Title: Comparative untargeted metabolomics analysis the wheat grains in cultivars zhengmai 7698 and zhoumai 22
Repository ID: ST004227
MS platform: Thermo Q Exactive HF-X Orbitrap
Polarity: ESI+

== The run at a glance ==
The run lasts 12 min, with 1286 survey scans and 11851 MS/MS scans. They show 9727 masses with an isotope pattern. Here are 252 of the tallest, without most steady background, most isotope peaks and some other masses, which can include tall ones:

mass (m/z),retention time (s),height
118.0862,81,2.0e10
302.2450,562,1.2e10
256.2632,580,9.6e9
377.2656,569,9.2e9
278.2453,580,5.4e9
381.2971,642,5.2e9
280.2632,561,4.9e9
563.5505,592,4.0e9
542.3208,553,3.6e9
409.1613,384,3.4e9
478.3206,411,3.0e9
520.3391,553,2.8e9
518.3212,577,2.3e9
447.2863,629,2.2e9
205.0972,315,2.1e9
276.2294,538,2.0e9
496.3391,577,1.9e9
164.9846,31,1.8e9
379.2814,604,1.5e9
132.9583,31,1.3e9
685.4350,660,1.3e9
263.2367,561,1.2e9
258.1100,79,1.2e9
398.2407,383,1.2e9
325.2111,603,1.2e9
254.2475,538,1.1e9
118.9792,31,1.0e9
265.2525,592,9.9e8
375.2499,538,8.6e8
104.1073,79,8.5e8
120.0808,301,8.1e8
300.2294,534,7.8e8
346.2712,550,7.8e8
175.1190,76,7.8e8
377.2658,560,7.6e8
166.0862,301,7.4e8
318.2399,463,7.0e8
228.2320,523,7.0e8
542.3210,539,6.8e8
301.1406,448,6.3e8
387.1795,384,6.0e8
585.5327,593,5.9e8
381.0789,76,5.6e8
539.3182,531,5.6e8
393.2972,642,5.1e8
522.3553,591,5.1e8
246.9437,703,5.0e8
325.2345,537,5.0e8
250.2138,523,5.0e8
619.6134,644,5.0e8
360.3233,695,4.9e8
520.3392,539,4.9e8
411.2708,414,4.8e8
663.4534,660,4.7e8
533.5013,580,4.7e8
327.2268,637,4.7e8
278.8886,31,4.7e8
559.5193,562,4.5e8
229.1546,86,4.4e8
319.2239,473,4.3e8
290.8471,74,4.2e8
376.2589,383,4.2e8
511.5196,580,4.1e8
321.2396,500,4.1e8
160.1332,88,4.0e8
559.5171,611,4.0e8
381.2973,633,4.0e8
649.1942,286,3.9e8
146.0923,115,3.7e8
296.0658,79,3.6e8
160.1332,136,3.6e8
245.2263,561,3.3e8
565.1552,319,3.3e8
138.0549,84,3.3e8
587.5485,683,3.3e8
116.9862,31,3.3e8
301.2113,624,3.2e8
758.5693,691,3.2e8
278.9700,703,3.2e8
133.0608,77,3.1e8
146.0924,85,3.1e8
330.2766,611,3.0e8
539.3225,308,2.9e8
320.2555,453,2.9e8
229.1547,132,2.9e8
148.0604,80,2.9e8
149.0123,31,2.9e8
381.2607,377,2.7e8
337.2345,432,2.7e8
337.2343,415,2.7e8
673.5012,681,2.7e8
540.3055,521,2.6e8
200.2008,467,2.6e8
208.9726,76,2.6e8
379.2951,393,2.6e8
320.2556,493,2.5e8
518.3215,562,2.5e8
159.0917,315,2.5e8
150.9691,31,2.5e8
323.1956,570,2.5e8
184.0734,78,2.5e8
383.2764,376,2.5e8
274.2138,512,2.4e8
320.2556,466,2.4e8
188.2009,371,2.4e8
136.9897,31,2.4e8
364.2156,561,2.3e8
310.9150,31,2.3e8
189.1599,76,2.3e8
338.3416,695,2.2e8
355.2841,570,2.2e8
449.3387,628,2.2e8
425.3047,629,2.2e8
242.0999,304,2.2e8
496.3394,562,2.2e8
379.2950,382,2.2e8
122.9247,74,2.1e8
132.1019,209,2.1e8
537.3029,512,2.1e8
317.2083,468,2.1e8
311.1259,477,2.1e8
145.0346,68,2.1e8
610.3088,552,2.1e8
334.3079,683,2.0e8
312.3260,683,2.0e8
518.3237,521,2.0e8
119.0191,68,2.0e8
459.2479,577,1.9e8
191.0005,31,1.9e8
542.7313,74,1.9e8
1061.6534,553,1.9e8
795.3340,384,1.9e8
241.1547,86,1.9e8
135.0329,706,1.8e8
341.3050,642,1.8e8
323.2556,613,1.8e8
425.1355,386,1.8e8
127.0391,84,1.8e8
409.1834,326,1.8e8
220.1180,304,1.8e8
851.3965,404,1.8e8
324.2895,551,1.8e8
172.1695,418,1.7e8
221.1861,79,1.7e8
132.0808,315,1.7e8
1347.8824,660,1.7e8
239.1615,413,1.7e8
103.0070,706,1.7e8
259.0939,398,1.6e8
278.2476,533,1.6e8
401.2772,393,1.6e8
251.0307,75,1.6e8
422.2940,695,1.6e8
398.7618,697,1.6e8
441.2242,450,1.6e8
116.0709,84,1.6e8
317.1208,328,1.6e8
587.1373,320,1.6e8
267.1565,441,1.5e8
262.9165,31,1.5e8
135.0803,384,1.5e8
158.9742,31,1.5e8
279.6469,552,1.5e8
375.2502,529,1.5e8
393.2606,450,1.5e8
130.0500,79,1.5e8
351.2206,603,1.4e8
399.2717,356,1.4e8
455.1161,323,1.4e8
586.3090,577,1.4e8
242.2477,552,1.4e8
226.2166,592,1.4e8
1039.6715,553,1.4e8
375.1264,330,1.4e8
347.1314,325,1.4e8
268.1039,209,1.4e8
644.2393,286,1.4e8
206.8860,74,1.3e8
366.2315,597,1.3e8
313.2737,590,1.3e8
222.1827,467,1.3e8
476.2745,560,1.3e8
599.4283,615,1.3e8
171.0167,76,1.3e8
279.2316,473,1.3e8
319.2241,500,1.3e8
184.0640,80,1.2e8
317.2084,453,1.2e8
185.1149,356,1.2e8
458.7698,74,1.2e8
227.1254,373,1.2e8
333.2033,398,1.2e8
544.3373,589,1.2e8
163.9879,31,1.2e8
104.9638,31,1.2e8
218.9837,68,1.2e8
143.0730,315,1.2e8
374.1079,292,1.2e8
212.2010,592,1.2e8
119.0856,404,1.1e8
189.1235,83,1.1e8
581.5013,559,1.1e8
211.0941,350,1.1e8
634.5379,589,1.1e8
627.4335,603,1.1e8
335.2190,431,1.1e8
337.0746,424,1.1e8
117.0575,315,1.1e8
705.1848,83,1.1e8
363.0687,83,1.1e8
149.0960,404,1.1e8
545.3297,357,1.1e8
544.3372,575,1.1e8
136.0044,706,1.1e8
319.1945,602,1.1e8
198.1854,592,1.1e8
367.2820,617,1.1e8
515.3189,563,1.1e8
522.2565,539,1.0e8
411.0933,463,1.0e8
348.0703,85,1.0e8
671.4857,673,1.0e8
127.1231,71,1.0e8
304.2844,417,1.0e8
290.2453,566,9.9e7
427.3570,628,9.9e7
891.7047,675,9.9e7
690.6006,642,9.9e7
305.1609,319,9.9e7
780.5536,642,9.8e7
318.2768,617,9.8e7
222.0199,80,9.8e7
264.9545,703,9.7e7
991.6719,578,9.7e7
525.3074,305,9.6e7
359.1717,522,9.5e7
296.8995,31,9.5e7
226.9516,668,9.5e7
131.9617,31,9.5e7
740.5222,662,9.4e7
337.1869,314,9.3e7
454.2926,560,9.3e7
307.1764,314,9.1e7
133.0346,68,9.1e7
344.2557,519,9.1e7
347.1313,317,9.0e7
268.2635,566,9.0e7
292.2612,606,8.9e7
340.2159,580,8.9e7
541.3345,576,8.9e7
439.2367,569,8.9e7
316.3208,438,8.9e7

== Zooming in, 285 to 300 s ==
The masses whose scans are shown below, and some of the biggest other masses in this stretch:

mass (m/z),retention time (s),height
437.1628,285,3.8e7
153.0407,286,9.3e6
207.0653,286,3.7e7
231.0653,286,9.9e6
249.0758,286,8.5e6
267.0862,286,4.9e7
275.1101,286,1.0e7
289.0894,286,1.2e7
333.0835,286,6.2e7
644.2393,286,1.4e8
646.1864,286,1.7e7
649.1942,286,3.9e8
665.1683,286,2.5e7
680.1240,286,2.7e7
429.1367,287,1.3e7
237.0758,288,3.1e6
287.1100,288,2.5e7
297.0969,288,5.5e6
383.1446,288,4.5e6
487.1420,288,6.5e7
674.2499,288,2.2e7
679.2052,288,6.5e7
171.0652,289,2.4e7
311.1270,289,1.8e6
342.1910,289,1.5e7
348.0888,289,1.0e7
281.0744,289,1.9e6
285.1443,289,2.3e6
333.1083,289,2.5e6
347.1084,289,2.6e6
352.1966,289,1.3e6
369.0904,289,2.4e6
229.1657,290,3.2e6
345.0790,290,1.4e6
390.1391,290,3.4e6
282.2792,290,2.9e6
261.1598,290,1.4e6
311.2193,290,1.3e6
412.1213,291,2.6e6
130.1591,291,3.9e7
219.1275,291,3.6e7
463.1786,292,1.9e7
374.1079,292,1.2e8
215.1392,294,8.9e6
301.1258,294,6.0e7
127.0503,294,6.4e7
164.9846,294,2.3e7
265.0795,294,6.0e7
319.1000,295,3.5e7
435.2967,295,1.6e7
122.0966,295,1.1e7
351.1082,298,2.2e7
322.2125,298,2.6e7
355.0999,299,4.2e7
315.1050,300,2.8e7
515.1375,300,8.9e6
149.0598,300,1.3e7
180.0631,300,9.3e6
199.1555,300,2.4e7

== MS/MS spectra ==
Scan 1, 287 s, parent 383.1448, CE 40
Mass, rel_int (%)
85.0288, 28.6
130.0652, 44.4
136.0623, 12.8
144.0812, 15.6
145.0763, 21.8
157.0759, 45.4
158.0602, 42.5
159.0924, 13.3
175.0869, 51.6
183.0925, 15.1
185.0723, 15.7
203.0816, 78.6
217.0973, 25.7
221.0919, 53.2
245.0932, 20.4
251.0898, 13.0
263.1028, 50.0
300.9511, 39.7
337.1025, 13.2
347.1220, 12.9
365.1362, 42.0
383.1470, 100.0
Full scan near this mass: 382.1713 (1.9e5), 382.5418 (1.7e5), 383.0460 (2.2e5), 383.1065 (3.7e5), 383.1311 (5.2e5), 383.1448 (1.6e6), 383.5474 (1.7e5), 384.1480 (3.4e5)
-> Likely formula C17H22N2O8 ([M+H]+, ion C17H23N2O8+). (p = 0.91).
Annotated peaks:
  383.1470 precursor
  365.1362 C17H21N2O7+ (loss of H2O)
  263.1028 C13H15N2O4+ (loss of C4H8O4)
  245.0932 C13H13N2O3+ (loss of C4H10O5)
  221.0919 C11H13N2O3+ (loss of C6H10O5)
  217.0973 C12H13N2O2+ (loss of C5H10O6)
  203.0816 C11H11N2O2+ (loss of C6H12O6)
  185.0723 C11H9N2O+ (loss of C6H14O7)
  183.0925 C12H11N2+
  175.0869 C10H11N2O+
  159.0924 C10H11N2+
  158.0602 C10H8NO+
  157.0759 C10H9N2+
  145.0763 C9H9N2+
  144.0812 C10H10N+
  130.0652 C9H8N+
  85.0288 C4H5O2+

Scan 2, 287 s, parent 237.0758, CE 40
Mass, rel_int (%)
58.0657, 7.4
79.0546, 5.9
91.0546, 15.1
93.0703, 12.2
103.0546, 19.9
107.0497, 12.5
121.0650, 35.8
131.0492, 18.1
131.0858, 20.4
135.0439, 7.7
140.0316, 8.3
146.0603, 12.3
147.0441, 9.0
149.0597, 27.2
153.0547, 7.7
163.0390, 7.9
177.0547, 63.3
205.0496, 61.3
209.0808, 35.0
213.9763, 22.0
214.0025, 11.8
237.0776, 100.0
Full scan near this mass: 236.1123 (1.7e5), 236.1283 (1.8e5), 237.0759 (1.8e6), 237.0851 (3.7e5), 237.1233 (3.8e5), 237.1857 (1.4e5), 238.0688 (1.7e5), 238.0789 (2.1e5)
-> Ion formula C12H13O5+; adduct and structure open. (p = 1.00).
Annotated peaks:
  237.0776 precursor
  209.0808 C11H13O4+ (loss of CO)
  205.0496 C11H9O4+ (loss of CH4O)
  177.0547 C10H9O3+ (loss of C2H4O2)
  163.0390 C9H7O3+ (loss of C3H6O2)
  153.0547 C8H9O3+ (loss of C4H4O2)
  149.0597 C9H9O2+ (loss of C3H4O3)
  147.0441 C9H7O2+ (loss of C3H6O3)
  135.0439 C8H7O2+ (loss of C4H6O3)
  131.0858 C10H11+ (loss of C2H2O5)
  131.0492 C9H7O+ (loss of C3H6O4)
  121.0650 C8H9O+ (loss of C4H4O4)
  107.0497 C7H7O+ (loss of C5H6O4)
  103.0546 C8H7+ (loss of C4H6O5)
  93.0703 C7H9+ (loss of C5H4O5)
  91.0546 C7H7+ (loss of C5H6O5)
  79.0546 C6H7+ (loss of C6H6O5)

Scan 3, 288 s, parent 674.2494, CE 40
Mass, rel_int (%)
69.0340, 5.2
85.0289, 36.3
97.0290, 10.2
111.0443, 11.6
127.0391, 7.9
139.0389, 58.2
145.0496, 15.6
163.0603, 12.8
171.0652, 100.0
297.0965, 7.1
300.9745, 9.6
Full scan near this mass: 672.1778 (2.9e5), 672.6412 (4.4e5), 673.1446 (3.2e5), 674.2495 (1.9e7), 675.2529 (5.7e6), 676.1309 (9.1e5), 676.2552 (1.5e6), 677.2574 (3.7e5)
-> Likely formula C26H40O19 ([M+NH4]+, ion C26H44NO19+). (p = 1.00).
Annotated peaks:
  297.0965 C14H17O7+
  171.0652 C8H11O4+
  163.0603 C6H11O5+
  145.0496 C6H9O4+
  139.0389 C7H7O3+
  127.0391 C6H7O3+
  111.0443 C6H7O2+
  97.0290 C5H5O2+
  85.0289 C4H5O2+
  69.0340 C4H5O+

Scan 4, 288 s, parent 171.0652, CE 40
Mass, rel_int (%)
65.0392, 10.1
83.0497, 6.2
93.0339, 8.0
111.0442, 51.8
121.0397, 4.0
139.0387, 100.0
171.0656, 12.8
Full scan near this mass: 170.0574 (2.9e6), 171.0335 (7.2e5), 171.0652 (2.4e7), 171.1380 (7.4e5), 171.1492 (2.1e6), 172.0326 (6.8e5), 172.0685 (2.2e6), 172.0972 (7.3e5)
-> Appears at about the same time as scan 3, which has this ion among its fragments, so it may be a piece formed before the scan. From this scan alone: Likely formula C8H10O4 ([M+H]+, ion C8H11O4+). (p = 0.93).
Annotated peaks:
  171.0656 precursor
  139.0387 C7H7O3+ (loss of CH4O)
  111.0442 C6H7O2+ (loss of C2H4O2)
  93.0339 C6H5O+ (loss of C2H6O3)
  83.0497 C5H7O+ (loss of C3H4O3)
  65.0392 C5H5+ (loss of C3H6O4)

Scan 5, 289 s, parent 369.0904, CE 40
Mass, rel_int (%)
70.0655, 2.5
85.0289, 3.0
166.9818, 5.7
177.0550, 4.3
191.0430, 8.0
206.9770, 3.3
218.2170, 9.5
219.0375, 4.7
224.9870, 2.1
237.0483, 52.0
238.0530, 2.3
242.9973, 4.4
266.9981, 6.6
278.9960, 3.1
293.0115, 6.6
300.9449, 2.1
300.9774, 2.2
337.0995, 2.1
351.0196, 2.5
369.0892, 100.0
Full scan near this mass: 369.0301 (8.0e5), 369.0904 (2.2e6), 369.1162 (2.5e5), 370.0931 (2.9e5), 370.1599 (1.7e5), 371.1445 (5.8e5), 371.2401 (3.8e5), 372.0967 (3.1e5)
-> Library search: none. No confident formula. Losses from the precursor: C5H8O4 to 237.0483. Fragments with one fitting formula: 85.0289 C4H5O2+.

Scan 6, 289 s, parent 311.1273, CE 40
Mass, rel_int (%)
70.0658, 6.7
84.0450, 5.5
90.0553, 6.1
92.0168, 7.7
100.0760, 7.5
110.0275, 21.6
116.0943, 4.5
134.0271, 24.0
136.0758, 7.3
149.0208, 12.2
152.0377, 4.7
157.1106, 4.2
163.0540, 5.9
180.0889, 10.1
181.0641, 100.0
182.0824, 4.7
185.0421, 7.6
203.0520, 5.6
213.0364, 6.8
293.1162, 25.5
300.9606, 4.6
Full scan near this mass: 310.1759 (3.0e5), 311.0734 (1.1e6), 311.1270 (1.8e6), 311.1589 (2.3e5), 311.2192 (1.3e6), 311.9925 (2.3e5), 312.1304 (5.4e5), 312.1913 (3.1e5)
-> Likely formula C11H22N2O6S ([M+H]+, ion C11H23N2O6S+). (p = 0.89) The spectrum may be mixed.
Chance of each structure for C11H22N2O6S [M+H]+:
  CC(C)(CO)C(O)C(=O)NCCC(=O)NCCS(=O)O (in silico): 0.22
  not listed: 0.78
Annotated peaks:
  293.1162 C11H21N2O5S+ (loss of H2O)
  182.0824 C9H12NO3+
  181.0641 C5H13N2O3S+ (loss of C6H10O3)
  180.0889 C9H12N2O2+•
  163.0540 C5H11N2O2S+ (loss of C6H12O4)
  152.0377 C4H10NO3S+ (loss of C7H13NO3)
  136.0758 C8H10NO+
  134.0271 C4H8NO2S+ (loss of C7H15NO4)
  110.0275 C2H8NO2S+
  100.0760 C5H10NO+
  92.0168 C2H6NOS+
  90.0553 C3H8NO2+
  84.0450 C4H6NO+
  70.0658 C4H8N+

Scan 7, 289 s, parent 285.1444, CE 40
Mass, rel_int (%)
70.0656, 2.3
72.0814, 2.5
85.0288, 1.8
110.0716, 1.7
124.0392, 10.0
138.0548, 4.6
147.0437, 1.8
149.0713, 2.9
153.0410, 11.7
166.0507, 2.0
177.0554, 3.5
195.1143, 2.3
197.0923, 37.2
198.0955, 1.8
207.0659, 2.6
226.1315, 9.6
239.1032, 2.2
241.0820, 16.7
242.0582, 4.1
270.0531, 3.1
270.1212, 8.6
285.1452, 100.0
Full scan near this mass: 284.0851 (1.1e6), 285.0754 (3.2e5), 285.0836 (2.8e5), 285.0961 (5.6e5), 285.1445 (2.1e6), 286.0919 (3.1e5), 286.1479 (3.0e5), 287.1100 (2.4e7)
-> [M+H]+ of C13H20N2O5, probably Palythene, CC=CNC1=C(OC)C(=NCC(=O)O)CC(O)(CO)C1. (p = 0.77).
Chance of each structure for C13H20N2O5 [M+H]+:
  Palythene, CC=CNC1=C(OC)C(=NCC(=O)O)CC(O)(CO)C1: 0.77
  not listed: 0.23
Annotated peaks:
  285.1452 precursor
  270.1212 C12H18N2O5+•
  241.0820 C10H13N2O5+ (loss of C3H8)
  239.1032 C11H15N2O4+ (loss of C2H6O)
  226.1315 C11H18N2O3+•
  207.0659 C11H11O4+
  197.0923 C9H13N2O3+ (loss of C4H8O2)
  177.0554 C10H9O3+
  166.0507 C8H8NO3+ (loss of C5H13NO2)
  149.0713 C8H9N2O+ (loss of C5H12O4)
  147.0437 C9H7O2+
  138.0548 C7H8NO2+ (loss of C6H13NO3)
  124.0392 C6H6NO2+ (loss of C7H15NO3)
  85.0288 C4H5O2+
  72.0814 C4H10N+
  70.0656 C4H8N+

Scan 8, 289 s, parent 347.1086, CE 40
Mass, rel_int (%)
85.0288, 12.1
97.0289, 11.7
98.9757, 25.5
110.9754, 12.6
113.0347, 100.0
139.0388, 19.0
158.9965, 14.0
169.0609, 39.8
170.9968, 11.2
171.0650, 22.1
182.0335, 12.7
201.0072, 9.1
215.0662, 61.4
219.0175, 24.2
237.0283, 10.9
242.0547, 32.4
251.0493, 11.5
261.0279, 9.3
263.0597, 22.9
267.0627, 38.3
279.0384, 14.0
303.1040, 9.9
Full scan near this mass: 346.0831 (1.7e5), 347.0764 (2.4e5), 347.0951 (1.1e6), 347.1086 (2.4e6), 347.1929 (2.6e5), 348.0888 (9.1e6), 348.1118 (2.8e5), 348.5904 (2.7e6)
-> Likely formula C13H18N2O9 ([M+H]+, ion C13H19N2O9+). (p = 0.78).
Annotated peaks:
  279.0384 C12H9NO7+•
  267.0627 C11H11N2O6+
  242.0547 C9H10N2O6+•
  237.0283 C10H7NO6+•
  215.0662 C8H11N2O5+ (loss of C5H8O4)
  182.0335 C7H6N2O4+•
  171.0650 C8H11O4+ (loss of C5H8N2O5)
  169.0609 C7H9N2O3+ (loss of C6H10O6)
  139.0388 C7H7O3+
  113.0347 C4H5N2O2+
  97.0289 C5H5O2+
  85.0288 C4H5O2+

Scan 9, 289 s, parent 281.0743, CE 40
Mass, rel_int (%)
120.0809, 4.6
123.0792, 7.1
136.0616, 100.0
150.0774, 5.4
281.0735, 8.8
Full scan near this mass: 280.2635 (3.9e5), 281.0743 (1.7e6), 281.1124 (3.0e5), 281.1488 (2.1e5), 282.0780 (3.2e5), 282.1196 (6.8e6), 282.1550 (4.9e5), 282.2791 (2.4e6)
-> Likely inorganic or metal-containing ion. This scan alone may not settle the call. (p = 0.78)

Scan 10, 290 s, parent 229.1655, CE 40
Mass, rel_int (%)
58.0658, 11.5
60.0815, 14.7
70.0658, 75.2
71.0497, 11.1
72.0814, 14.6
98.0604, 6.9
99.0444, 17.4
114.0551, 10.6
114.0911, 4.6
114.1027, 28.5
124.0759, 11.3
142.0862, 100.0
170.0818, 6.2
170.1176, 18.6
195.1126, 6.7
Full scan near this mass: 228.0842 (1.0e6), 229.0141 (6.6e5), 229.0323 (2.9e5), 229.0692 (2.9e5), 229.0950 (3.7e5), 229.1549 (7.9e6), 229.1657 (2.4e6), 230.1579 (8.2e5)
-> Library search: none. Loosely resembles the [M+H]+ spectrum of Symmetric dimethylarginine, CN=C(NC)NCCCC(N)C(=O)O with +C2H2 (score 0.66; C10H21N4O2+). Ranked ion formulas (unconfirmed): C10H21N4O2+ 0.91. If right, neutral C10H20N4O2, [M+H]+. Under C10H21N4O2+: assigned product ions: 170.1176 C9H16NO2+, 142.0862 C7H12NO2+, 124.0759 C7H10NO+, 114.1027 C5H12N3+, 114.0911 C6H12NO+, 114.0551 C5H8NO2+, 99.0444 C5H7O2+, 98.0604 C5H8NO+, 72.0814 C4H10N+, 71.0497 C4H7O+, 70.0658 C4H8N+, 60.0815 C3H10N+, 58.0658 C3H8N+. The spectrum may be mixed.

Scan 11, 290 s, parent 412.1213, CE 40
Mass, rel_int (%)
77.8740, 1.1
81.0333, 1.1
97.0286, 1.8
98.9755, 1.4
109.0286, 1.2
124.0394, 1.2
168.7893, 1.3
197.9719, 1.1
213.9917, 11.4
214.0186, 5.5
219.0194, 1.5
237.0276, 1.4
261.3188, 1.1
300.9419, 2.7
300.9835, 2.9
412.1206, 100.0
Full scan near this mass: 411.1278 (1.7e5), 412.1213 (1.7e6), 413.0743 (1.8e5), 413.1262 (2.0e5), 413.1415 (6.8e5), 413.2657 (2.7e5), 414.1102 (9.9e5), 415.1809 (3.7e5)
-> Ion formula C16H23NNaO10+; adduct and structure open. Another ion of the same compound would help confirm this.

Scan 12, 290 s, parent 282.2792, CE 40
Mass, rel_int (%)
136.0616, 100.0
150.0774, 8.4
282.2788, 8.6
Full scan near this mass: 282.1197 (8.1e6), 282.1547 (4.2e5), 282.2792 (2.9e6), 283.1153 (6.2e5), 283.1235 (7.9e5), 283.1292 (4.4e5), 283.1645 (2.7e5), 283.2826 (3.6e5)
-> Ion formula probably C18H36NO+. Much of the strong signal is not assigned to this ion. The spectrum may be mixed.

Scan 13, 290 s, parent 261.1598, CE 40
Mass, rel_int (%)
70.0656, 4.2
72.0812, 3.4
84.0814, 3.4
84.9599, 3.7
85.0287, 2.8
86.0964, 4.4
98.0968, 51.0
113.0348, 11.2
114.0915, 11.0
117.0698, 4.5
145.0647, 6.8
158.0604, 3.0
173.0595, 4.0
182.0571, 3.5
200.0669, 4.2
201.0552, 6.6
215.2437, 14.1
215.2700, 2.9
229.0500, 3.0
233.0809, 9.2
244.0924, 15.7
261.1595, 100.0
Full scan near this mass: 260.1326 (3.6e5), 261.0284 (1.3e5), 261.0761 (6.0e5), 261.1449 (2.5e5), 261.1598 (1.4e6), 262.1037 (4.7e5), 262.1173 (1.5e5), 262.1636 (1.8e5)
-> Ion formula C15H21N2O2+; adduct and structure open. This scan alone may not settle the call. (p = 0.91).
Annotated peaks:
  261.1595 precursor
  173.0595 C11H9O2+ (loss of C4H12N2)
  158.0604 C10H8NO+ (loss of C5H13NO)
  145.0647 C10H9O+ (loss of C5H12N2O)
  117.0698 C9H9+ (loss of C6H12N2O2)
  114.0915 C6H12NO+ (loss of C9H9NO)
  113.0348 C4H5N2O2+ (loss of C11H16)
  98.0968 C6H12N+ (loss of C9H9NO2)
  86.0964 C5H12N+ (loss of C10H9NO2)
  85.0287 C4H5O2+ (loss of C11H16N2)
  84.0814 C5H10N+ (loss of C10H11NO2)
  72.0812 C4H10N+ (loss of C11H11NO2)
  70.0656 C4H8N+ (loss of C11H13NO2)

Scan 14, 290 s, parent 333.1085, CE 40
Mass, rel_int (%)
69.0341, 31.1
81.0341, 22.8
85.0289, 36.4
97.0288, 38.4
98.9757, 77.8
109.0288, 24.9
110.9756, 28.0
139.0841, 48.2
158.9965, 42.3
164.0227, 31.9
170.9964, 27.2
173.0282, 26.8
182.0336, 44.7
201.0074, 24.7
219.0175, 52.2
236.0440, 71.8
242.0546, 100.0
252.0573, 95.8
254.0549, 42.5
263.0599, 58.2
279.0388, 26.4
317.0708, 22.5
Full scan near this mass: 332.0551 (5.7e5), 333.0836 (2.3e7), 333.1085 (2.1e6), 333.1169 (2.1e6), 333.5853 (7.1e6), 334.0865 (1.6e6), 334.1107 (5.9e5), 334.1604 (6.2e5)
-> Comes out with scan 6, and the two masses fit one molecule, C11H22N2O6S, as [M+H]+ there and [M+Na]+ here. The ion is then C11H22N2NaO6S+.
Annotated peaks:
  263.0599 C10H15O6S+
  173.0282 C7H9O3S+
  170.9964 C3H7O6S+ (loss of C8H15N2Na)
  158.9965 C2H7O6S+ (loss of C9H15N2Na)
  139.0841 C5H12N2NaO+ (loss of C6H10O5S)
  110.9756 CH3O4S+
  109.0288 C6H5O2+
  98.9757 H3O4S+
  97.0288 C5H5O2+
  85.0289 C4H5O2+
  81.0341 C5H5O+
  69.0341 C4H5O+

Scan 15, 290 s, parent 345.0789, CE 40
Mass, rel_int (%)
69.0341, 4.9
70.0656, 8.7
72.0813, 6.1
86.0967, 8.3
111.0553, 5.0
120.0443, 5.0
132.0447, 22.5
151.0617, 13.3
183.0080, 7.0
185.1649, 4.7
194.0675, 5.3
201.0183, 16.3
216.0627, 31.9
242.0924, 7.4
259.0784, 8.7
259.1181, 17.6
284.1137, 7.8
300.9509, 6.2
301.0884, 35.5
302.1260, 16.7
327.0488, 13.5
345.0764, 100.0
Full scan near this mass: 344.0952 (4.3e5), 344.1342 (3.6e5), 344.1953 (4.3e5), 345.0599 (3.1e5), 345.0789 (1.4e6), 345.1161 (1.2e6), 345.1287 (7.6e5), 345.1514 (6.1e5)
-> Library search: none. No confident formula. Fragments with one fitting formula: 151.0617 C6H7N4O+, 111.0553 C5H7N2O+, 86.0967 C5H12N+, 72.0813 C4H10N+, 70.0656 C4H8N+, 69.0341 C4H5O+. The spectrum may be mixed.

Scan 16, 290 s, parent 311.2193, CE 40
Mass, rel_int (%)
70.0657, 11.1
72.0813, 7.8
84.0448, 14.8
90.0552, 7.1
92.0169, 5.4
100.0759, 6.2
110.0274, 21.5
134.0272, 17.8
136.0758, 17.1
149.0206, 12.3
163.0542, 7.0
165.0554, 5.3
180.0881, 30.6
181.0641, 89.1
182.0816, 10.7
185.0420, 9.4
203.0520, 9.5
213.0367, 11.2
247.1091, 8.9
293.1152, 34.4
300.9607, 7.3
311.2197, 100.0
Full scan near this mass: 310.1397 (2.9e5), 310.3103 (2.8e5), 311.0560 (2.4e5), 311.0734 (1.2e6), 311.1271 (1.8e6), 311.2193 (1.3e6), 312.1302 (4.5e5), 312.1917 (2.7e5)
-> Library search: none. No confident formula. Fragments with one fitting formula: 100.0759 C5H10NO+, 90.0552 C3H8NO2+, 84.0448 C4H6NO+, 72.0813 C4H10N+, 70.0657 C4H8N+. The spectrum may be mixed.

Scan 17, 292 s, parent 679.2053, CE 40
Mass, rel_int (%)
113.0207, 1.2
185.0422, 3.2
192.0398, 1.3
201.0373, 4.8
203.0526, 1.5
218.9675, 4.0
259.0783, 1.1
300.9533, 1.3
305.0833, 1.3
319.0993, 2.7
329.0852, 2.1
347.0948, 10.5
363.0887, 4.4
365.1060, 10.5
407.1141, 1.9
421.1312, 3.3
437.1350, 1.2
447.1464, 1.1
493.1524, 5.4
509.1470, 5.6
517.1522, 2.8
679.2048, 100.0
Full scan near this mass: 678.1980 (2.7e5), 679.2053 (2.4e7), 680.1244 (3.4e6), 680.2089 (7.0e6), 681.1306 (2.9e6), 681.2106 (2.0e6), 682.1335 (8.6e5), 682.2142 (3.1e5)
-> Elutes with scan 3, and together they fit one molecule, C26H40O19, as [M+NH4]+ there and [M+Na]+ here. So this ion is probably C26H40NaO19+.
Annotated peaks:
  679.2048 precursor
  517.1522 C20H30NaO14+ (loss of C6H10O5)
  493.1524 C18H30NaO14+ (loss of C8H10O5)
  421.1312 C15H26NaO12+
  365.1060 C12H22NaO11+
  363.0887 C21H15O6+
  347.0948 C12H20NaO10+
  329.0852 C12H18NaO9+
  203.0526 C6H12NaO6+
  201.0373 C6H10NaO6+
  192.0398 C8H9NaO4+•
  185.0422 C6H10NaO5+
  113.0207 C3H6NaO3+

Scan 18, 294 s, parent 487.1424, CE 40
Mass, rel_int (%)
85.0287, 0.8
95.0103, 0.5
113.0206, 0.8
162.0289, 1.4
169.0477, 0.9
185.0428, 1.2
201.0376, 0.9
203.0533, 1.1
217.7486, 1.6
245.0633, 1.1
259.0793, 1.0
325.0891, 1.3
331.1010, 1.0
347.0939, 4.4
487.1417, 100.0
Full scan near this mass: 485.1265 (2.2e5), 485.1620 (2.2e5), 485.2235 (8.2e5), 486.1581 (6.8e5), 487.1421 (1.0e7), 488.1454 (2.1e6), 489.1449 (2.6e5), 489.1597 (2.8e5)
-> Likely formula C19H28O13 ([M+Na]+, ion C19H28NaO13+). (p = 0.96).
Annotated peaks:
  487.1417 precursor
  331.1010 C12H20NaO9+ (loss of C7H8O4)
  325.0891 C13H18NaO8+ (loss of C6H10O5)
  259.0793 C9H16NaO7+
  245.0633 C8H14NaO7+
  203.0533 C6H12NaO6+
  201.0376 C6H10NaO6+
  185.0428 C6H10NaO5+
  169.0477 C6H10NaO4+
  162.0289 C7H7NaO3+•
  113.0206 C3H6NaO3+
  95.0103 C3H4NaO2+
  85.0287 C4H5O2+

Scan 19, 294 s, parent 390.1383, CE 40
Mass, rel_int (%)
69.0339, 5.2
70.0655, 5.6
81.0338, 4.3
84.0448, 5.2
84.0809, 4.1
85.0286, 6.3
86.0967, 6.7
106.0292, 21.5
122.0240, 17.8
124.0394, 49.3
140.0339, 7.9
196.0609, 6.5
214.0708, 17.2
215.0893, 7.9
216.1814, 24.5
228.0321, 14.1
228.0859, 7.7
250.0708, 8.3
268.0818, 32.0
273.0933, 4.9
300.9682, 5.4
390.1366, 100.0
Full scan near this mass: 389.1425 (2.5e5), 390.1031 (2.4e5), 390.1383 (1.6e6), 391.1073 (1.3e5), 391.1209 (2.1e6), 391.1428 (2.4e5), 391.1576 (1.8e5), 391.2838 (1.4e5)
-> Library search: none. No confident formula. Losses from the precursor: C6H10O5 to 228.0859. Fragments with one fitting formula: 124.0394 C6H6NO2+, 86.0967 C5H12N+, 85.0286 C4H5O2+, 84.0809 C5H10N+, 84.0448 C4H6NO+, 81.0338 C5H5O+, 70.0655 C4H8N+, 69.0339 C4H5O+.

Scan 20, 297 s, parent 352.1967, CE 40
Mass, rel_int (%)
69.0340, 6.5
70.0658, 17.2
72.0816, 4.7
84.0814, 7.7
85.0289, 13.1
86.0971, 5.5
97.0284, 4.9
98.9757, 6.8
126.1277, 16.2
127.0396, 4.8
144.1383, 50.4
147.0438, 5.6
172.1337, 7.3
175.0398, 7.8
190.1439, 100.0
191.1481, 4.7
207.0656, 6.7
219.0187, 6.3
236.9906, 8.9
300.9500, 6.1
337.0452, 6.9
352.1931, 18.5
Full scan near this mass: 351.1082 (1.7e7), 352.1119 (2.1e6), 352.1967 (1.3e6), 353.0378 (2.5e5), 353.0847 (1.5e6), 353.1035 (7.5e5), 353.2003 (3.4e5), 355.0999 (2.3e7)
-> Likely formula C15H29NO8 ([M+H]+, ion C15H30NO8+). (p = 0.95).
Annotated peaks:
  190.1439 C9H20NO3+ (loss of C6H10O5)
  175.0398 C10H7O3+
  172.1337 C9H18NO2+ (loss of C6H12O6)
  147.0438 C9H7O2+
  144.1383 C8H18NO+
  127.0396 C6H7O3+
  126.1277 C8H16N+
  97.0284 C5H5O2+
  86.0971 C5H12N+
  85.0289 C4H5O2+
  84.0814 C5H10N+
  72.0816 C4H10N+
  70.0658 C4H8N+
  69.0340 C4H5O+

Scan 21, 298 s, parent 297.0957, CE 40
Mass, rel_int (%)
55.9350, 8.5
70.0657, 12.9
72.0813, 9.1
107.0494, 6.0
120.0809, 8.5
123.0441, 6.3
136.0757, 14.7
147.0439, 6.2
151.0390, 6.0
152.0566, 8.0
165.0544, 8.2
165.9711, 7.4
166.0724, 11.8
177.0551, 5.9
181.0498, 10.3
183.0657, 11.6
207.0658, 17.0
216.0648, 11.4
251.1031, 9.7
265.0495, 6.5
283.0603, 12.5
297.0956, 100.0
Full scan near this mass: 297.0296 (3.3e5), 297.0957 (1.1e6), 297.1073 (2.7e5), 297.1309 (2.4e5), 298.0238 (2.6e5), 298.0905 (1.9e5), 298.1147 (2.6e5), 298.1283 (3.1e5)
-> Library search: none. Ranked ion formulas (unconfirmed): C8H18N4O6P+ 0.10. Losses from the precursor: C5H8O4 to 165.0544, C6H10O4 to 151.0390. Fragments with one fitting formula: 123.0441 C7H7O2+, 120.0809 C8H10N+, 107.0494 C7H7O+, 72.0813 C4H10N+, 70.0657 C4H8N+.

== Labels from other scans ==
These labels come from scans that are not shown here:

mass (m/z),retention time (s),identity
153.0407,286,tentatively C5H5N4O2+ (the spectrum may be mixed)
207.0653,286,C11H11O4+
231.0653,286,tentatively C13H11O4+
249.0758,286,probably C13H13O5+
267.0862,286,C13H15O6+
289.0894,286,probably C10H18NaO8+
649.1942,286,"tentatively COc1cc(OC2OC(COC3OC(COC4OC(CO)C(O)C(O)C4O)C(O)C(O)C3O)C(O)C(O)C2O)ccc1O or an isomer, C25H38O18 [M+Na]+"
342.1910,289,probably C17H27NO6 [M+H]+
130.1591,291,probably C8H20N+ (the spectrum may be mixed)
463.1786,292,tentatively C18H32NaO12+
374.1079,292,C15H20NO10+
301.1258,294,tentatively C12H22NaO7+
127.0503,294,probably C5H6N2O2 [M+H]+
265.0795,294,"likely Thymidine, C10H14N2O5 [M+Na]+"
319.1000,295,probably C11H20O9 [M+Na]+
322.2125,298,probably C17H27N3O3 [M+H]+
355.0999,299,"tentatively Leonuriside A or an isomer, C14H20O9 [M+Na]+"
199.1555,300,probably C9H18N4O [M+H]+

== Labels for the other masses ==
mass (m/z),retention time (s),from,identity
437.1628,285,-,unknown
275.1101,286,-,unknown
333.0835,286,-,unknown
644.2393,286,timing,probably [M+NH4]+ of the molecule that gives 649.1942 (C25H38O18)
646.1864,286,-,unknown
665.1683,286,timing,probably [M+K]+ of the molecule that gives 649.1942 (C25H38O18)
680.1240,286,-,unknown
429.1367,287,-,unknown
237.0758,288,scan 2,C12H13O5+
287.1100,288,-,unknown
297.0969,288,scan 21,unknown
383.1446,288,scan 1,probably C17H22N2O8 [M+H]+
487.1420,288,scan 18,probably C19H28O13 [M+Na]+
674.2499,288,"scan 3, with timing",probably [M+NH4]+ of the molecule that gives 679.2052 (C26H40O19)
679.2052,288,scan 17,probably C26H40O19 [M+Na]+
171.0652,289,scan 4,probably C8H10O4 [M+H]+
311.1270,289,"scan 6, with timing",probably [M+H]+ of the molecule that gives 333.1083 (C11H22N2O6S)
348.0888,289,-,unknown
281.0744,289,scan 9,probably an inorganic or metal-containing ion
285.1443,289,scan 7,"likely Palythene, C13H20N2O5 [M+H]+"
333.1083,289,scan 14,probably C11H22N2O6S [M+Na]+ (the spectrum may be mixed)
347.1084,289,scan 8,probably C13H18N2O9 [M+H]+
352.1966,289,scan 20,probably C15H29NO8 [M+H]+
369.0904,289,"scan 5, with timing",probably [M+Na]+ of the molecule that gives 347.1084 (C13H18N2O9)
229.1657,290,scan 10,unknown
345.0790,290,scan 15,unknown
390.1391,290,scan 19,unknown
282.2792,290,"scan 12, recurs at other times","tentatively C18H36NO+ (the spectrum may be mixed) (perhaps background, or a peak's tail)"
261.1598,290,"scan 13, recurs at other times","probably C15H21N2O2+ (perhaps background, or a peak's tail)"
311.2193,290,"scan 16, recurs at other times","unknown (perhaps background, or a peak's tail)"
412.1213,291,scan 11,probably C16H23NNaO10+
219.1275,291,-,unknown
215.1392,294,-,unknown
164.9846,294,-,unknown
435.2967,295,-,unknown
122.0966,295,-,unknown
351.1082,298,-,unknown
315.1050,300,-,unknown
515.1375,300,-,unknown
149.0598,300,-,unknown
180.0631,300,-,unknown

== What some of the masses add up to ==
- At 286 s, 3 masses probably come from one molecule, tentatively COc1cc(OC2OC(COC3OC(COC4OC(CO)C(O)C(O)C4O)C(O)C(O)C3O)C(O)C(O)C2O)ccc1O or an isomer (C25H38O18): 649.1942 [M+Na]+, 644.2393 [M+NH4]+ and 665.1683 [M+K]+.
- At 288 s, 2 masses probably come from one molecule, C26H40O19: 679.2052 [M+Na]+ and 674.2499 [M+NH4]+.
- At 289 s, 2 masses probably come from one molecule, C13H18N2O9: 347.1084 [M+H]+ and 369.0904 [M+Na]+.
- At 289 s, 2 masses probably come from one molecule, C11H22N2O6S: 333.1083 [M+Na]+ and 311.1270 [M+H]+.